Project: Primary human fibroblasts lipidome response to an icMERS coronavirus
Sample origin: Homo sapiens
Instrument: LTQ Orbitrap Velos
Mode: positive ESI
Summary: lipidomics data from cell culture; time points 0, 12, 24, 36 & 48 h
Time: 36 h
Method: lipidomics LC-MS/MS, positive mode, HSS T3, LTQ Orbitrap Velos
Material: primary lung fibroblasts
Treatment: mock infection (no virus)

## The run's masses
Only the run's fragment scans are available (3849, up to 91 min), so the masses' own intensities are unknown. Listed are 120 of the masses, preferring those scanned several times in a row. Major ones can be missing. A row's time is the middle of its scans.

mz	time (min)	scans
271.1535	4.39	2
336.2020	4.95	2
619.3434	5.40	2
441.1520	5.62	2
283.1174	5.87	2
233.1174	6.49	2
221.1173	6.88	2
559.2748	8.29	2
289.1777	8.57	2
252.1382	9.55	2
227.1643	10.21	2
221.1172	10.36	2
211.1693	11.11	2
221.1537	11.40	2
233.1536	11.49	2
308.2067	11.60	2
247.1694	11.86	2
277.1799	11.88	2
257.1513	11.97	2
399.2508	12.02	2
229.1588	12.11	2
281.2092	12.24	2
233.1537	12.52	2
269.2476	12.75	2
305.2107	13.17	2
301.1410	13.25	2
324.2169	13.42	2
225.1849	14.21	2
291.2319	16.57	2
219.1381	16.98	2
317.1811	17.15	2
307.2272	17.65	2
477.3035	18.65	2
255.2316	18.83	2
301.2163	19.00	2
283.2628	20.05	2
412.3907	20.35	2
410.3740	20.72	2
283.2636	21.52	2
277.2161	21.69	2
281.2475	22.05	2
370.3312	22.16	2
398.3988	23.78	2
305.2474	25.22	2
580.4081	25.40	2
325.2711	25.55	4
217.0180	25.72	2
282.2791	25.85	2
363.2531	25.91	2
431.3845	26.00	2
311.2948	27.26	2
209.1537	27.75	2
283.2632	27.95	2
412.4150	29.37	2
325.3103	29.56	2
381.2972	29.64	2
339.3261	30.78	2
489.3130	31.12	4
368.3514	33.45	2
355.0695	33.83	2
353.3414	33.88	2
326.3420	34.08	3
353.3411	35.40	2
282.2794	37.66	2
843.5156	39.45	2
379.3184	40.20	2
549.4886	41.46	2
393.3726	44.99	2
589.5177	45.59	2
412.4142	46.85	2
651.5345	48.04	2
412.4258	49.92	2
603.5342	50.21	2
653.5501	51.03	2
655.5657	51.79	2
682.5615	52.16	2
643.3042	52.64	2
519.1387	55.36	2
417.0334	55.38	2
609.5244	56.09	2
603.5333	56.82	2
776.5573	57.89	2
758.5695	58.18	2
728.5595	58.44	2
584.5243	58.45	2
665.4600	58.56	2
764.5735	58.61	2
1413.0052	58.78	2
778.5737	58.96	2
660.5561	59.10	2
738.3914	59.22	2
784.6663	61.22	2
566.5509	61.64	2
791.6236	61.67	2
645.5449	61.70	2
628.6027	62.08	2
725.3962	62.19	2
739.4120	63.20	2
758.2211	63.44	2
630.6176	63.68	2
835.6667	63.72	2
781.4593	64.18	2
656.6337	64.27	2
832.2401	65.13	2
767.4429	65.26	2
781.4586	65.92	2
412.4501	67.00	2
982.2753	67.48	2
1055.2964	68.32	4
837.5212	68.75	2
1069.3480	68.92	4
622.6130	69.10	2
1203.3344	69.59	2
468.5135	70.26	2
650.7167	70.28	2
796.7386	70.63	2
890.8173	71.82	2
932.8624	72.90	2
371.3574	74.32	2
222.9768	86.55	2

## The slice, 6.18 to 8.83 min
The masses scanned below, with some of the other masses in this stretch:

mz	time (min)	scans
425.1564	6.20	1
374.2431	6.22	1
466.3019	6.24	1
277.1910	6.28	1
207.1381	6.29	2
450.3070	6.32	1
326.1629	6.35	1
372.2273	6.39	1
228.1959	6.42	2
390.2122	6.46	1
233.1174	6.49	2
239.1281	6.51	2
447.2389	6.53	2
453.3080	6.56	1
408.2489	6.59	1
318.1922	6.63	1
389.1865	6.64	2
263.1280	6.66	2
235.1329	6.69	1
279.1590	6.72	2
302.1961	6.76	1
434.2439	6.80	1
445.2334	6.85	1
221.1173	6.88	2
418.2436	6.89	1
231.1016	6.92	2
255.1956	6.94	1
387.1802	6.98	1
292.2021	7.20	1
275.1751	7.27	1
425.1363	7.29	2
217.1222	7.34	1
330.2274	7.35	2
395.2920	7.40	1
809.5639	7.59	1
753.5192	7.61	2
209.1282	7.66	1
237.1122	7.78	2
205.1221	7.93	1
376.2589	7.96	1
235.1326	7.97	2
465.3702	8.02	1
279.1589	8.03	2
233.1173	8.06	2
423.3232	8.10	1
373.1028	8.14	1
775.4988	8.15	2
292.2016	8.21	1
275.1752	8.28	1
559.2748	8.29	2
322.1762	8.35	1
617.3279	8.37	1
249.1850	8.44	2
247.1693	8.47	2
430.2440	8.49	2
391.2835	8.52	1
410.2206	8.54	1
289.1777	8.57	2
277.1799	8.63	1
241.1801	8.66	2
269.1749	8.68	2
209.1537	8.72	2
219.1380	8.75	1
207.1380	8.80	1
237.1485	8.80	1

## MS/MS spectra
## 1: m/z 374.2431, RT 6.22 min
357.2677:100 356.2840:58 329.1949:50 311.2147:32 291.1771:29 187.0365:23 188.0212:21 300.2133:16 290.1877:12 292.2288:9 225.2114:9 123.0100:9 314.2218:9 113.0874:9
Best ion formula, uncertain: C21H32N3O3+. A better scan would help confirm this.

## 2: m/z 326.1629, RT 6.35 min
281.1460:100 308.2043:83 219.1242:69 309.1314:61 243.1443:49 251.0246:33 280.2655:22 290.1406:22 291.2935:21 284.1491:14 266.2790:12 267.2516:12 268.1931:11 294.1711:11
No confident match or formula.

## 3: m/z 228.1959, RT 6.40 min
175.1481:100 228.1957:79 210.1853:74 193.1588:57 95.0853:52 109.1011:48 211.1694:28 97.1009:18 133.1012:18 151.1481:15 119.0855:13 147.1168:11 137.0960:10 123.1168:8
Ion formula C13H26NO2+; adduct and structure open.
Peak formulas, by exact mass:
95.0853 = C7H11+
97.1009 = C7H13+
109.1011 = C8H13+
119.0855 = C9H11+
123.1168 = C9H15+
133.1012 = C10H13+
147.1168 = C11H15+
151.1481 = C11H19+ (loss of C2H7NO2)
175.1481 = C13H19+ (loss of 2 H2O + NH3)
193.1588 = C13H21O+ (loss of H2O + NH3)
210.1853 = C13H24NO+ (loss of H2O)
211.1694 = C13H23O2+ (loss of NH3)
228.1957 = precursor

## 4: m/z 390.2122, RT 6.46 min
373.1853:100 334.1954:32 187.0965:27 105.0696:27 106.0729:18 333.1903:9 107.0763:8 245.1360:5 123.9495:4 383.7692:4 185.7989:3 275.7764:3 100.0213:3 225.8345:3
Best ion formula, uncertain: C18H32NO8+. Another ion of the same compound would help confirm this.
Peak formulas, by exact mass:
105.0696 = C8H9+
187.0965 = C9H15O4+
333.1903 = C16H29O7+ (loss of C2H3NO)
373.1853 = C18H29O8+ (loss of NH3)

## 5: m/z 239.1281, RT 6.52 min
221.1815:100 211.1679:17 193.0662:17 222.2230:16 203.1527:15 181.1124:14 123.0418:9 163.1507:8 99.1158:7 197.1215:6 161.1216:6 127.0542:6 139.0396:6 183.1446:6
Best ion formula, uncertain: C13H19O4+. A better scan would help confirm this. Some main peaks are unassigned, so the spectrum may be mixed.

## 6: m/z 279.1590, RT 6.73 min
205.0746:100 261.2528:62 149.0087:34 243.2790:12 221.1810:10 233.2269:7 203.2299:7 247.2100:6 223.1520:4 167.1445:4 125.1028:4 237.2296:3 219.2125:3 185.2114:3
Ion formula C16H23O4+; adduct and structure open. A better scan would help confirm this. Some main peaks are unassigned, so the spectrum may be mixed.

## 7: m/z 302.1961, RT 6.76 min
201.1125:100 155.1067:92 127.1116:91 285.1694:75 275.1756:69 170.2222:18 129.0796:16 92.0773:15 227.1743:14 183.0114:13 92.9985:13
Losses from the precursor: NH3 to 285.1694. Tentative formulas, best first: C15H28NO5+, score 0.79. If C15H28NO5+: fragments: 285.1694 C15H25O5+, 201.1125 C10H17O4+, 155.1067 C9H15O2+, 127.1116 C8H15O+.

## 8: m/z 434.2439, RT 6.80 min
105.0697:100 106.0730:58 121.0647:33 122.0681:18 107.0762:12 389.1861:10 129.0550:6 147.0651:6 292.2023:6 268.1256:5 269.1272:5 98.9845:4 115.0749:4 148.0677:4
Losses from the precursor: C2H7N to 389.1861. Tentative formulas, best first: C26H32N3O3+, score 0.58. Top candidate: [M+H]+ of C26H31N3O3. If C26H32N3O3+: peaks explained: 389.1861 C24H25N2O3+, 292.2023 C16H26N3O2+, 269.1272 C16H17N2O2+, 129.0550 C6H9O3+, 121.0647 C8H9O+, 105.0697 C8H9+.

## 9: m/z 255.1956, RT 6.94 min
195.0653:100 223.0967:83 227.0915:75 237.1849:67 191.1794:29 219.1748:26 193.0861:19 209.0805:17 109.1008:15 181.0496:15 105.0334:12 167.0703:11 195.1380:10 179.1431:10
Ion C15H27O3+, likely [M+H]+ of C15H26O3; structure open. Some main peaks are unassigned, so the spectrum may be mixed.

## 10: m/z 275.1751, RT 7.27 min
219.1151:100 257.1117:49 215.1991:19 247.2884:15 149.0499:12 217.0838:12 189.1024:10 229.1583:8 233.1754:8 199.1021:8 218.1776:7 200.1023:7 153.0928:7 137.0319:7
Best ion formula, uncertain: C16H23N2O2+. A better scan would help confirm this. Some main peaks are unassigned, so the spectrum may be mixed.

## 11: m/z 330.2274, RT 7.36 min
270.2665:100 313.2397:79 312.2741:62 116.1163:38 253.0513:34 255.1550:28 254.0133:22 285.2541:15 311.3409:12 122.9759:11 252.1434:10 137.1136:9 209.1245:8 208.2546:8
Best ion formula, uncertain: C17H32NO5+. Some main peaks are unassigned, so the spectrum may be mixed.

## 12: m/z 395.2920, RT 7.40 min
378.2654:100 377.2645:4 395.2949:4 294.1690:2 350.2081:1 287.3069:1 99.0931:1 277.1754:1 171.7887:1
Losses from the precursor: NH3 to 378.2654. Tentative formulas, best first: C22H39N2O4+, score 0.82. Top candidate: [M+H]+ of C22H38N2O4.

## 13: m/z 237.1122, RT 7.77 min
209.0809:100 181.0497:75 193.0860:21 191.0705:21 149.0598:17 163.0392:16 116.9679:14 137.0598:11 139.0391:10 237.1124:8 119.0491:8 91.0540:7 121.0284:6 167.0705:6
Ion C13H17O4+, likely [M+H]+ of C13H16O4; structure open.
Peak formulas, by exact mass:
91.0540 = C7H7+
119.0491 = C8H7O+
121.0284 = C7H5O2+
137.0598 = C8H9O2+
139.0391 = C7H7O3+ (loss of C6H10O)
149.0598 = C9H9O2+ (loss of C4H8O2)
163.0392 = C9H7O3+ (loss of C4H10O)
167.0705 = C9H11O3+ (loss of C4H6O)
181.0497 = C9H9O4+ (loss of C4H8)
191.0705 = C11H11O3+ (loss of C2H6O)
193.0860 = C11H13O3+ (loss of C2H4O)
209.0809 = C11H13O4+ (loss of C2H4)
237.1124 = precursor

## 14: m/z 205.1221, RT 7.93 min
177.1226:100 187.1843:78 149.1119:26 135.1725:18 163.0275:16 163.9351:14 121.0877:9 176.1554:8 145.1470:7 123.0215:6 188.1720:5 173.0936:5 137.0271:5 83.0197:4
Ion formula C13H17O2+; adduct and structure open. A better scan would help confirm this. Some main peaks are unassigned, so the spectrum may be mixed.

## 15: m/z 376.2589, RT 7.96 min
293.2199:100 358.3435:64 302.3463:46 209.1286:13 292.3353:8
Best ion formula, uncertain: C21H34N3O3+. Another ion of the same compound would help confirm this.

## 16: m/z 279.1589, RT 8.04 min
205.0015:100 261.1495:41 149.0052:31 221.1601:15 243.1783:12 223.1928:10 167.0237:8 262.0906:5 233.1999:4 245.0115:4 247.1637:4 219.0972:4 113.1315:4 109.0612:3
Best ion formula, uncertain: C16H23O4+. Some main peaks are unassigned, so the spectrum may be mixed.

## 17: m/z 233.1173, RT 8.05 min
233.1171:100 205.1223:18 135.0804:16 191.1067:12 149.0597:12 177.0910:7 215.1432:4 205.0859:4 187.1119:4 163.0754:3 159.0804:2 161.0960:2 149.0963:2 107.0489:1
Ion formula C14H17O3+; adduct and structure open.
Peak formulas, by exact mass:
107.0489 = C7H7O+
135.0804 = C9H11O+ (loss of C5H6O2)
149.0597 = C9H9O2+ (loss of C5H8O)
149.0963 = C10H13O+ (loss of C4H4O2)
159.0804 = C11H11O+ (loss of C3H6O2)
161.0960 = C11H13O+ (loss of C3H4O2)
163.0754 = C10H11O2+ (loss of C4H6O)
177.0910 = C11H13O2+ (loss of C3H4O)
187.1119 = C13H15O+ (loss of CH2O2)
191.1067 = C12H15O2+ (loss of C2H2O)
205.0859 = C12H13O3+ (loss of C2H4)
205.1223 = C13H17O2+ (loss of CO)
233.1171 = precursor

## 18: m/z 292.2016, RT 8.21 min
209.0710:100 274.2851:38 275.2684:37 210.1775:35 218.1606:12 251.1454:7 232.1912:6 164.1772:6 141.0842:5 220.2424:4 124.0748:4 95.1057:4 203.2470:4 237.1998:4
Ion formula C16H26N3O2+; adduct and structure open. A better scan would help confirm this. Some main peaks are unassigned, so the spectrum may be mixed.

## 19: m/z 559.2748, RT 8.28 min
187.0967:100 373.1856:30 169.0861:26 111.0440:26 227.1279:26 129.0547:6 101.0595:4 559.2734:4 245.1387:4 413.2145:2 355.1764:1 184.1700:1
Level 4: C27H43O12+.
Peak formulas, by exact mass:
101.0595 = C5H9O2+
111.0440 = C6H7O2+
129.0547 = C6H9O3+
169.0861 = C9H13O3+
187.0967 = C9H15O4+
227.1279 = C12H19O4+
373.1856 = C18H29O8+
559.2734 = precursor

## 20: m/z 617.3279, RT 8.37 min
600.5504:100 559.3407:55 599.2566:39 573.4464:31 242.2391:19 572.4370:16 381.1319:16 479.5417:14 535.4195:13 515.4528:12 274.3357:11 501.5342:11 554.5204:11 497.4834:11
Best ion formula, uncertain: C32H50NaO10+. Another ion of the same compound would help confirm this. Some main peaks are unassigned, so the spectrum may be mixed.

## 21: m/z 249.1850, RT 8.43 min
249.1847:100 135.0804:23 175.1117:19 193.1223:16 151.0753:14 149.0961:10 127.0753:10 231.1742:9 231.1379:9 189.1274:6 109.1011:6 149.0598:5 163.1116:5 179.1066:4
Ion formula C16H25O2+; adduct and structure open.
Peak formulas, by exact mass:
109.1011 = C8H13+
127.0753 = C7H11O2+
135.0804 = C9H11O+
149.0598 = C9H9O2+
149.0961 = C10H13O+
151.0753 = C9H11O2+ (loss of C7H14)
163.1116 = C11H15O+ (loss of C5H10O)
175.1117 = C12H15O+ (loss of C4H10O)
179.1066 = C11H15O2+ (loss of C5H10)
189.1274 = C13H17O+ (loss of C3H8O)
193.1223 = C12H17O2+ (loss of C4H8)
231.1742 = C16H23O+ (loss of H2O)
249.1847 = precursor

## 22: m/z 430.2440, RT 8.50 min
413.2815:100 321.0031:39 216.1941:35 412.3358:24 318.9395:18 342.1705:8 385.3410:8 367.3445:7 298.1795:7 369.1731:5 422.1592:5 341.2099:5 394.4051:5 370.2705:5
Best ion formula, uncertain: C21H36NO8+. A better scan would help confirm this. Some main peaks are unassigned, so the spectrum may be mixed.

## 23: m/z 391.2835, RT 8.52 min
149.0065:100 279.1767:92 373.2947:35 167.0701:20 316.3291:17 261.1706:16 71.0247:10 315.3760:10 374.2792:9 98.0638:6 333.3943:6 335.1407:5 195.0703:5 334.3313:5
Best ion formula, uncertain: C24H39O4+. A better scan would help confirm this. Some main peaks are unassigned, so the spectrum may be mixed.

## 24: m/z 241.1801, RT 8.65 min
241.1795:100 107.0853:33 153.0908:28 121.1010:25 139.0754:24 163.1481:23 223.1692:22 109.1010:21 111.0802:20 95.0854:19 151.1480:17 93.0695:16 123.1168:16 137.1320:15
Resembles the [M+H-H2O]+ spectrum of 12-Hydroxy lauric acid (O=C(O)CCCCCCCCCCCO, m/z 199.1693); the precursor differs by +C2H2O. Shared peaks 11, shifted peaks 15. Ion formula C14H25O3+. The scaffold is a hypothesis.
Peak formulas, by exact mass:
93.0695 = C7H9+
95.0854 = C7H11+
107.0853 = C8H11+
109.1010 = C8H13+
111.0802 = C7H11O+
121.1010 = C9H13+
123.1168 = C9H15+
137.1320 = C10H17+
139.0754 = C8H11O2+
153.0908 = C9H13O2+ (loss of C5H12O)
163.1481 = C12H19+ (loss of C2H6O3)
223.1692 = C14H23O2+ (loss of H2O)
241.1795 = precursor

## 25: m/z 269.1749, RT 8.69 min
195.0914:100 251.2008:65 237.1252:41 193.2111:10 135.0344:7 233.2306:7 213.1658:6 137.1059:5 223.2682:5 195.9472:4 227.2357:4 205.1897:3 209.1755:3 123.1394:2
Ion formula C15H25O4+; adduct and structure open. A better scan would help confirm this. Some main peaks are unassigned, so the spectrum may be mixed.

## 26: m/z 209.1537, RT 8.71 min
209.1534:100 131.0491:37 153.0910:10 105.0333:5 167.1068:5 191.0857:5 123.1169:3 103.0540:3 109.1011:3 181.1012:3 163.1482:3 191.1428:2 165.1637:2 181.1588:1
Ion C13H21O2+, likely [M+H]+ of C13H20O2; structure open.

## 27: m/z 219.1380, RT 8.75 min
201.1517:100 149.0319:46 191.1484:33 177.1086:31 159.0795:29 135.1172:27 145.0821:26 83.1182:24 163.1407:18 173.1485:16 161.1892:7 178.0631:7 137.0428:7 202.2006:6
Ion formula C14H19O2+; adduct and structure open. A better scan would help confirm this. Some main peaks are unassigned, so the spectrum may be mixed.

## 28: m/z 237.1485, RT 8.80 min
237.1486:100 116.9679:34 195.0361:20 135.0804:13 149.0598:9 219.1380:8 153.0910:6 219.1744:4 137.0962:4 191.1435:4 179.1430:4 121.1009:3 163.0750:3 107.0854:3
Ion C14H21O3+, likely [M+H]+ of C14H20O3; structure open.

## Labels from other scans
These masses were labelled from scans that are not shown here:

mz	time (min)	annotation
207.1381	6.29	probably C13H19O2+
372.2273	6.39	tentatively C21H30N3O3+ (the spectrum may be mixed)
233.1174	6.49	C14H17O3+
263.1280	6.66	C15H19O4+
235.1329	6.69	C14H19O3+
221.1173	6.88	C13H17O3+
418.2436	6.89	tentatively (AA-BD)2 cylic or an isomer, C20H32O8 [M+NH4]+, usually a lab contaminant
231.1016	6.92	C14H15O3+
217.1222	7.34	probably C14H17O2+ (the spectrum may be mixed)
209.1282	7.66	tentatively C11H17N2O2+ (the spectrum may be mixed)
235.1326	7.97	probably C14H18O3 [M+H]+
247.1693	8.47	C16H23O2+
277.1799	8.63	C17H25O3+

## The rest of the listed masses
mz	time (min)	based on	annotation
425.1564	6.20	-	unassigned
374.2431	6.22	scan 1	tentatively C21H32N3O3+
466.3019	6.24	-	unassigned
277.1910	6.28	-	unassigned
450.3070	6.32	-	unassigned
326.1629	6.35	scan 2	unassigned
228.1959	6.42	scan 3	C13H26NO2+
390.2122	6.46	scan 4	tentatively C18H32NO8+
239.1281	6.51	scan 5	tentatively C13H19O4+ (the spectrum may be mixed)
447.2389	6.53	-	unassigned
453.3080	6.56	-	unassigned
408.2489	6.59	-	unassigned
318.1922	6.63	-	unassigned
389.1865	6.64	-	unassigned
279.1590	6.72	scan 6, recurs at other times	probably C16H23O4+ (the spectrum may be mixed) (perhaps background, or a peak's tail)
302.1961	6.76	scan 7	unassigned
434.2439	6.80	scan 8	unassigned
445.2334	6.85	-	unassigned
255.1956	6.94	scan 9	probably C15H26O3 [M+H]+ (the spectrum may be mixed)
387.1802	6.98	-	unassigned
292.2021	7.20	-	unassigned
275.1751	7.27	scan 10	tentatively C16H23N2O2+ (the spectrum may be mixed)
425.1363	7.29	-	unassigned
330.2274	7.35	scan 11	tentatively C17H32NO5+ (the spectrum may be mixed)
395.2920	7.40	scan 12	unassigned
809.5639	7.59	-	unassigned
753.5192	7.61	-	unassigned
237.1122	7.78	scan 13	probably C13H16O4 [M+H]+
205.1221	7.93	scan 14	probably C13H17O2+ (the spectrum may be mixed)
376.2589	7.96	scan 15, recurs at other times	tentatively C21H34N3O3+ (perhaps background, or a peak's tail)
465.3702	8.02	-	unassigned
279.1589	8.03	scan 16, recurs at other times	tentatively C16H23O4+ (the spectrum may be mixed) (perhaps background, or a peak's tail)
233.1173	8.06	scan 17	C14H17O3+
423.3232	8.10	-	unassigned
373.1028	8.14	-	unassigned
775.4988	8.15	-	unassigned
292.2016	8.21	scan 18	probably C16H26N3O2+ (the spectrum may be mixed)
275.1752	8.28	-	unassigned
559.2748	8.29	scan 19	C27H43O12+
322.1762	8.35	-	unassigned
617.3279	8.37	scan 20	tentatively C32H50NaO10+ (the spectrum may be mixed)
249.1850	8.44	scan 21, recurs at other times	C16H25O2+ (perhaps background, or a peak's tail)
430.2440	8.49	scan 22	tentatively C21H36NO8+ (the spectrum may be mixed)
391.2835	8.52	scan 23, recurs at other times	tentatively C24H39O4+ (the spectrum may be mixed) (perhaps background, or a peak's tail)
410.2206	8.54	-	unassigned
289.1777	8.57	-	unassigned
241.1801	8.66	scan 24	C14H25O3+
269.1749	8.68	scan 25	probably C15H25O4+ (the spectrum may be mixed)
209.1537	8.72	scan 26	probably C13H20O2 [M+H]+
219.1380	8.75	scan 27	probably C14H19O2+ (the spectrum may be mixed)
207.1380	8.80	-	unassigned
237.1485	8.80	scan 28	probably C14H20O3 [M+H]+